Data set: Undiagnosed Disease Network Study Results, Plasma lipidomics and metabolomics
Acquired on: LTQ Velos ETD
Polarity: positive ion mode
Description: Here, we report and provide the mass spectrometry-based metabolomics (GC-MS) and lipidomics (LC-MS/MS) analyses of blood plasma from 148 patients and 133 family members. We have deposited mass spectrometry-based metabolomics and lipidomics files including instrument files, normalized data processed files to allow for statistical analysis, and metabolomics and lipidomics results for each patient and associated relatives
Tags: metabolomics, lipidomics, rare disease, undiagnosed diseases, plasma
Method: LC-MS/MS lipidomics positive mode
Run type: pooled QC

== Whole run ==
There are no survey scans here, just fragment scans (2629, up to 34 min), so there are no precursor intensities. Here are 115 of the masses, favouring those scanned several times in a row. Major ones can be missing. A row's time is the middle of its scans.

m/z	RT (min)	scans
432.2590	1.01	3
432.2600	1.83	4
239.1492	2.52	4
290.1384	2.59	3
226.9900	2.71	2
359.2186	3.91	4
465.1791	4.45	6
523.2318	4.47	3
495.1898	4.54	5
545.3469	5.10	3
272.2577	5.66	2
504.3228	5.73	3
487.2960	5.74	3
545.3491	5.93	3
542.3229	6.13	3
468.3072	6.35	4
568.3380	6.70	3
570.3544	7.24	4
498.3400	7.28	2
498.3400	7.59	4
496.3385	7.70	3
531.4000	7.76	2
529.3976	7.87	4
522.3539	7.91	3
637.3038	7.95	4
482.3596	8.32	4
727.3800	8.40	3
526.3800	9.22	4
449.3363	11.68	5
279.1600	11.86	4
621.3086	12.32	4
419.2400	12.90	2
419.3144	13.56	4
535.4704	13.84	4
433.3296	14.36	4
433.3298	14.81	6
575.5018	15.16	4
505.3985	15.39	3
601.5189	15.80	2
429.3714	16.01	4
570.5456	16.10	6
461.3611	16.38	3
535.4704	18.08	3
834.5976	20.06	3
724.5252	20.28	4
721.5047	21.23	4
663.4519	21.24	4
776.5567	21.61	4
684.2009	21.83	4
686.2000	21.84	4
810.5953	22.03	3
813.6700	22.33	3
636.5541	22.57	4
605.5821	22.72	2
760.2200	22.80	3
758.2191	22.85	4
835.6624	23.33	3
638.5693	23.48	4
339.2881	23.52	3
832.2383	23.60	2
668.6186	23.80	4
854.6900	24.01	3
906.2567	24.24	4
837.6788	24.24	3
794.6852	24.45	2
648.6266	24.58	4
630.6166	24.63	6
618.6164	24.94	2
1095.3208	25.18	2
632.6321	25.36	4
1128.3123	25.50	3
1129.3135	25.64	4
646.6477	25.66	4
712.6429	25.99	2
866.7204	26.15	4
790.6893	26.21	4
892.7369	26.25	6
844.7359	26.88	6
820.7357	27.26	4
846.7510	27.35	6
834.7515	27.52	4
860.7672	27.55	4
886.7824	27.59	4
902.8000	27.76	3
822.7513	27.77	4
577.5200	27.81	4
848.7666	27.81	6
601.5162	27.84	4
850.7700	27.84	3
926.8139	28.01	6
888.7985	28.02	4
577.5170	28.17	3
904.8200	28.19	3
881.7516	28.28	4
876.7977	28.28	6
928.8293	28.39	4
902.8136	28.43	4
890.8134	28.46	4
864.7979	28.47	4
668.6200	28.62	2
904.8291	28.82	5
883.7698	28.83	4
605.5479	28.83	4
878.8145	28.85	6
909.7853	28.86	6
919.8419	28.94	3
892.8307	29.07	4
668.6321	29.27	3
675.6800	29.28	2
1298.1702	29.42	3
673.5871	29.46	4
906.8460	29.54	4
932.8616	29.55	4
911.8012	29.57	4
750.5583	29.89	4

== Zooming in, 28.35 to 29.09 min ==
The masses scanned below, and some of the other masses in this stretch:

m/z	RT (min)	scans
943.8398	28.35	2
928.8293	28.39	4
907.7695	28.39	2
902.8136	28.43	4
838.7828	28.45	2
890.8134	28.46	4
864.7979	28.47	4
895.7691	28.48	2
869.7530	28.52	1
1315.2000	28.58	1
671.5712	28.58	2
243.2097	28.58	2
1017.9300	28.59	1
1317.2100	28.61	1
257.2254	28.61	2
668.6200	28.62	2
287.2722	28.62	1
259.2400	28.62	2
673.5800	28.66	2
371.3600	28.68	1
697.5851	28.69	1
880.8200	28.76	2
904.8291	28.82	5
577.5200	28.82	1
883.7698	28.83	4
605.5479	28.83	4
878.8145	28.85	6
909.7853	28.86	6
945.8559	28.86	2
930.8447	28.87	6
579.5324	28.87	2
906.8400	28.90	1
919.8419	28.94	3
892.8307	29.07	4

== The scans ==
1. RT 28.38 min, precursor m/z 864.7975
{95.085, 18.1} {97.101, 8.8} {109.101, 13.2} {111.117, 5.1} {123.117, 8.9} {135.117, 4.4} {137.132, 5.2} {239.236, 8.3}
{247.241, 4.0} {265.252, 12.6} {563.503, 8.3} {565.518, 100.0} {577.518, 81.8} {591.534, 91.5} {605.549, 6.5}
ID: [M+NH4]+ of TG 51:1, C54H102O6 (rule-based lipid annotation).
Annotated peaks:
m/z 95.085 C7H11+
m/z 97.101 C7H13+
m/z 109.101 C8H13+
m/z 111.117 C8H15+
m/z 123.117 C9H15+
m/z 135.117 C10H15+
m/z 137.132 C10H17+
m/z 239.236 C16H31O+
m/z 247.241 C18H31+
m/z 265.252 C18H33O+
m/z 563.503 C36H67O4+
m/z 565.518 C36H69O4+
m/z 577.518 C37H69O4+
m/z 591.534 C38H71O4+
m/z 605.549 C39H73O4+

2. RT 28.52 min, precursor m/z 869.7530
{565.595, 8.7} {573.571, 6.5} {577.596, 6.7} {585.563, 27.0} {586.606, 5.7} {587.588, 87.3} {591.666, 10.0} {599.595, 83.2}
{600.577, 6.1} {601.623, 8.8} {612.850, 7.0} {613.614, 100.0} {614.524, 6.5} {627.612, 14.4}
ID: Elutes with scan 1, and together they fit one molecule, C54H102O6, as [M+NH4]+ there and [M+Na]+ here. The ion is then C54H102NaO6+.

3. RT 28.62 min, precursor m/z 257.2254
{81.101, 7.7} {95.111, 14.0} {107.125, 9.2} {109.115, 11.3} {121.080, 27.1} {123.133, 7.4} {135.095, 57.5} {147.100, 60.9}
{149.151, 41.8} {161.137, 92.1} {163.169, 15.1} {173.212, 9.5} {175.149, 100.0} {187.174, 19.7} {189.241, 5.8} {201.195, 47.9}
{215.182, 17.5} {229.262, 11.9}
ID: Ion formula C19H29+; adduct and structure open. A better scan would help confirm this. Much of the strong signal is not assigned to this ion.

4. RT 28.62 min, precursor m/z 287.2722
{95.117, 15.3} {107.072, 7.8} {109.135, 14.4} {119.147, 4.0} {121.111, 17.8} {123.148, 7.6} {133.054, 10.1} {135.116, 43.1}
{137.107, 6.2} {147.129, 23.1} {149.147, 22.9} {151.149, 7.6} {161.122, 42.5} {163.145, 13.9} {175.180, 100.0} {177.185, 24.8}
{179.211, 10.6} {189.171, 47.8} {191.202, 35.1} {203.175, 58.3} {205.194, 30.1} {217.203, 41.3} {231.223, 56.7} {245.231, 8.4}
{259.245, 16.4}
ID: Ion formula C21H35+; adduct and structure open. A better scan would help confirm this. Much of the strong signal is not assigned to this ion.

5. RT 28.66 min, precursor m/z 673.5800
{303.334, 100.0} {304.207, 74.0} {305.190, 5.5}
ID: Best ion formula, uncertain: C45H76NaO2+. The selected precursor is its M+2 isotope peak.

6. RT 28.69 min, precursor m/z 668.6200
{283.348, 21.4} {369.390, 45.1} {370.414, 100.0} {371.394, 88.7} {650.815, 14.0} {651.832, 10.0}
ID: Best ion formula, uncertain: C41H82NO5+. A better scan would help confirm this.

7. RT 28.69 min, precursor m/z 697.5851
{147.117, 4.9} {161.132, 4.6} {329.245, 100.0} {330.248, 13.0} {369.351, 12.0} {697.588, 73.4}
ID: Likely formula C47H78O2 ([M+Na]+, ion C47H78NaO2+). (p = 0.95).
Annotated peaks:
m/z 147.117 C11H15+
m/z 161.132 C12H17+
m/z 329.245 C20H34NaO2+
m/z 369.351 C27H45+
m/z 697.588 C47H78NaO2+ (precursor)

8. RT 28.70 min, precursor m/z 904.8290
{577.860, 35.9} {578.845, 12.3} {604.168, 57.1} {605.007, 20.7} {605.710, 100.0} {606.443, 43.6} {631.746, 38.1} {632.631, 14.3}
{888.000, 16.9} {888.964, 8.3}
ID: Best ion formula, uncertain: C57H110NO6+. Much of the strong signal is not assigned to this ion.

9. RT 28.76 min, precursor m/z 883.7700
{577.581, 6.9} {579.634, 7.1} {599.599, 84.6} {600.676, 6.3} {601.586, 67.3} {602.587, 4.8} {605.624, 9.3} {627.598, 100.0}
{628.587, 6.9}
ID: Ion formula C55H104NaO6+; adduct and structure open. A better scan would help confirm this.

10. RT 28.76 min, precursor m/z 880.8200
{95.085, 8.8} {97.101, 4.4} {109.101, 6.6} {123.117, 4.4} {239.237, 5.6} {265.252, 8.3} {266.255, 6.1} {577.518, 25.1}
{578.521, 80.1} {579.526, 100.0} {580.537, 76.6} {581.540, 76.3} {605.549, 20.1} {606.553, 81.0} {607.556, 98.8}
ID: Ion formula C55H108NO6+; adduct and structure open. The selected precursor is its M+2 isotope peak.

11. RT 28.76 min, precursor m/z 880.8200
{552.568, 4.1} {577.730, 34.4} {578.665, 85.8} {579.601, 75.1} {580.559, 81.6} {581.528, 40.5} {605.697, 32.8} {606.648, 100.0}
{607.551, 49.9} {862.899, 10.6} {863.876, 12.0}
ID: Best ion formula, uncertain: C55H108NO6+. The selected precursor is its M+2 isotope peak.

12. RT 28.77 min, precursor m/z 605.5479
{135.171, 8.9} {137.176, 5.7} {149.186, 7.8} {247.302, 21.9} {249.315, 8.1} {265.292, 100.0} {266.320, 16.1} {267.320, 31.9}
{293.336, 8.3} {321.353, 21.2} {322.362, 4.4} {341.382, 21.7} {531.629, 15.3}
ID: Ion formula C39H73O4+; adduct and structure open. A better scan would help confirm this.

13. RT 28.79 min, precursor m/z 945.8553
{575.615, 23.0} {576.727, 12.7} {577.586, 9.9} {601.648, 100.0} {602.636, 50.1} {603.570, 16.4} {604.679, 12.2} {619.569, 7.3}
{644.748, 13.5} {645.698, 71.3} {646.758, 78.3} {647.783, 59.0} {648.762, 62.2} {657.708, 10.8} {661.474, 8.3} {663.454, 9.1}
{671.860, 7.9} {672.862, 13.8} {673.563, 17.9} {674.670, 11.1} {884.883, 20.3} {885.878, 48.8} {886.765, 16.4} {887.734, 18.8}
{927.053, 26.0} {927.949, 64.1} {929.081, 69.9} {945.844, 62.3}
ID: Best ion formula, uncertain: C59H113N2O6+. This ion alone may not settle the call.

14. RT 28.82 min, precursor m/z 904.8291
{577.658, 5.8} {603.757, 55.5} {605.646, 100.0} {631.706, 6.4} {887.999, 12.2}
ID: Best ion formula, uncertain: C57H110NO6+. A better scan would help confirm this. (p = 0.84)

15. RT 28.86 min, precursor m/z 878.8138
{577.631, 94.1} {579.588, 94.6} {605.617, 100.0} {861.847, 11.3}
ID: Best ion formula, uncertain: C55H108NO6+. A better scan would help confirm this.

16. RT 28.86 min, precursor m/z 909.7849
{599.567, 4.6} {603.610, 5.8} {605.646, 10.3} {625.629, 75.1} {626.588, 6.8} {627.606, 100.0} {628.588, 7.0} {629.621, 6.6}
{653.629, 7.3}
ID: Likely formula C57H106O6 ([M+Na]+, ion C57H106NaO6+). A better scan would help confirm this. (p = 0.89).
Annotated peaks:
m/z 625.629 C44H81O+

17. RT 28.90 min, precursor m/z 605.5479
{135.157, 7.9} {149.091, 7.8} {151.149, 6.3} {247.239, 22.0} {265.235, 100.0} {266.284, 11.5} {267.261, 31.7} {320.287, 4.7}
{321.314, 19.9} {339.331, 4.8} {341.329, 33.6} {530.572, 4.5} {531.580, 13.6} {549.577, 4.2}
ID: Ion formula C39H73O4+; adduct and structure open. A better scan would help confirm this.

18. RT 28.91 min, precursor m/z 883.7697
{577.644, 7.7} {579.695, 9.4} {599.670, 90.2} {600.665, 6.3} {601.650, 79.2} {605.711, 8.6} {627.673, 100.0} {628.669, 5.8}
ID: Ion formula C55H104NaO6+; adduct and structure open. A better scan would help confirm this.

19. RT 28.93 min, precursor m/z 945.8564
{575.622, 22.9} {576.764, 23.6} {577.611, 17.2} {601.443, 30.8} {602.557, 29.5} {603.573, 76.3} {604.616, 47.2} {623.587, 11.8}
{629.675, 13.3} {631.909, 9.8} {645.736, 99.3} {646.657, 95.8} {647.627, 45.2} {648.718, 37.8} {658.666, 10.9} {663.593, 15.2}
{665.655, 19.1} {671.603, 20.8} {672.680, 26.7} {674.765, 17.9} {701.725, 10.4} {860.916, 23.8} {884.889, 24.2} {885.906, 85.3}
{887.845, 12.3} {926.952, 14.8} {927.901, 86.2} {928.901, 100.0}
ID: Best ion formula, uncertain: C59H113N2O6+. This ion alone may not settle the call.

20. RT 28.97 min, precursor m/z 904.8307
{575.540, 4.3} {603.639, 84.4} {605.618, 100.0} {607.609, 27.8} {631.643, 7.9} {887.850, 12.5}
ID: Comes out with scan 16, and together they fit one molecule, C57H106O6, as [M+Na]+ there and [M+NH4]+ here. So this ion is probably C57H110NO6+.

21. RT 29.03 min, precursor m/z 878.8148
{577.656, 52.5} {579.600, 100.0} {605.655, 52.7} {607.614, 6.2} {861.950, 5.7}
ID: Best ion formula, uncertain: C55H108NO6+.

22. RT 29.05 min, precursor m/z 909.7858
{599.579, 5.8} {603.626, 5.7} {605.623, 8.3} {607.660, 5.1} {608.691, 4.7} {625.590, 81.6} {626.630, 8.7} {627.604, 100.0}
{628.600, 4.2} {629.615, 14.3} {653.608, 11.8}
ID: Likely formula C57H106O6 ([M+Na]+, ion C57H106NaO6+). A better scan would help confirm this. (p = 0.89).
Annotated peaks:
m/z 605.623 C41H81O2+
m/z 653.608 C41H81O5+

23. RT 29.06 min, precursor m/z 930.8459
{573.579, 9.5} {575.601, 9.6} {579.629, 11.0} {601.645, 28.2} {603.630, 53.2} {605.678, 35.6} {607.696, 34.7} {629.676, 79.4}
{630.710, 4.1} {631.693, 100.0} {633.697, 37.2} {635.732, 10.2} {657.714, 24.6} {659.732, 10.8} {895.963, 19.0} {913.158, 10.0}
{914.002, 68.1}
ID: Best ion formula, uncertain: C59H112NO6+.

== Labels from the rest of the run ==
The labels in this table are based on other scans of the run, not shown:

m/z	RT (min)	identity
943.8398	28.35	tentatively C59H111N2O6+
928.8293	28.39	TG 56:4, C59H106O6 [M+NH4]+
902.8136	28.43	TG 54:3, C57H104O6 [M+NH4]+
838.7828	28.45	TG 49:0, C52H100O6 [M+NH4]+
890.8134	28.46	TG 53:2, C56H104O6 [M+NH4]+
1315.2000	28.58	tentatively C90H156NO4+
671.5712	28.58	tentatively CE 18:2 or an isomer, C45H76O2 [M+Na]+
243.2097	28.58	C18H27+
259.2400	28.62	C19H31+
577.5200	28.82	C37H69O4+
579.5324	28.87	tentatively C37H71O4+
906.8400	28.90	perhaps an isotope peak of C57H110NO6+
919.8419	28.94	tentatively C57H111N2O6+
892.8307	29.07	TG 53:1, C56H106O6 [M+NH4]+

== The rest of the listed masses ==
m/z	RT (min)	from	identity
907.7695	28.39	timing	probably [M+Na]+ of the molecule that gives 902.8136 (TG 54:3)
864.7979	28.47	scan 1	TG 51:1, C54H102O6 [M+NH4]+
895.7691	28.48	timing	probably [M+Na]+ of the molecule that gives 890.8134 (TG 53:2)
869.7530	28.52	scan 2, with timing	probably [M+Na]+ of the molecule that gives 864.7979 (TG 51:1)
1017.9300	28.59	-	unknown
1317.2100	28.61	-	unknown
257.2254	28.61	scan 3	probably C19H29+ (the spectrum may be mixed)
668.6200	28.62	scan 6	tentatively C41H82NO5+
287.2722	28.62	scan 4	probably C21H35+ (the spectrum may be mixed)
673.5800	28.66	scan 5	perhaps an isotope peak of C45H76NaO2+
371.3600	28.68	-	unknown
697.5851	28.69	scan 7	probably C47H78O2 [M+Na]+
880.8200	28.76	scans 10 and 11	perhaps an isotope peak of C55H108NO6+
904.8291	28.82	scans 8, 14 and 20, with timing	probably [M+NH4]+ of the molecule that gives 909.7853 (C57H106O6)
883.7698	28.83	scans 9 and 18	probably C55H104NaO6+
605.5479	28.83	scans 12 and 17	probably C39H73O4+
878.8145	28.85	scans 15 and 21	tentatively C55H108NO6+
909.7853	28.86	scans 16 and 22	probably C57H106O6 [M+Na]+
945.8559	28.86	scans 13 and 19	tentatively C59H113N2O6+
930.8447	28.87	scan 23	tentatively C59H112NO6+

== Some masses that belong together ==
- At 28.43 min, 2 masses probably come from one molecule, TG 54:3 (C57H104O6): 902.8136 [M+NH4]+ and 907.7695 [M+Na]+.
- At 28.46 min, 2 masses probably come from one molecule, TG 53:2 (C56H104O6): 890.8134 [M+NH4]+ and 895.7691 [M+Na]+.
- At 28.47 min, 2 masses probably come from one molecule, TG 51:1 (C54H102O6): 864.7979 [M+NH4]+ and 869.7530 [M+Na]+.
- At 28.86 min, 2 masses probably come from one molecule, C57H106O6: 909.7853 [M+Na]+ and 904.8291 [M+NH4]+.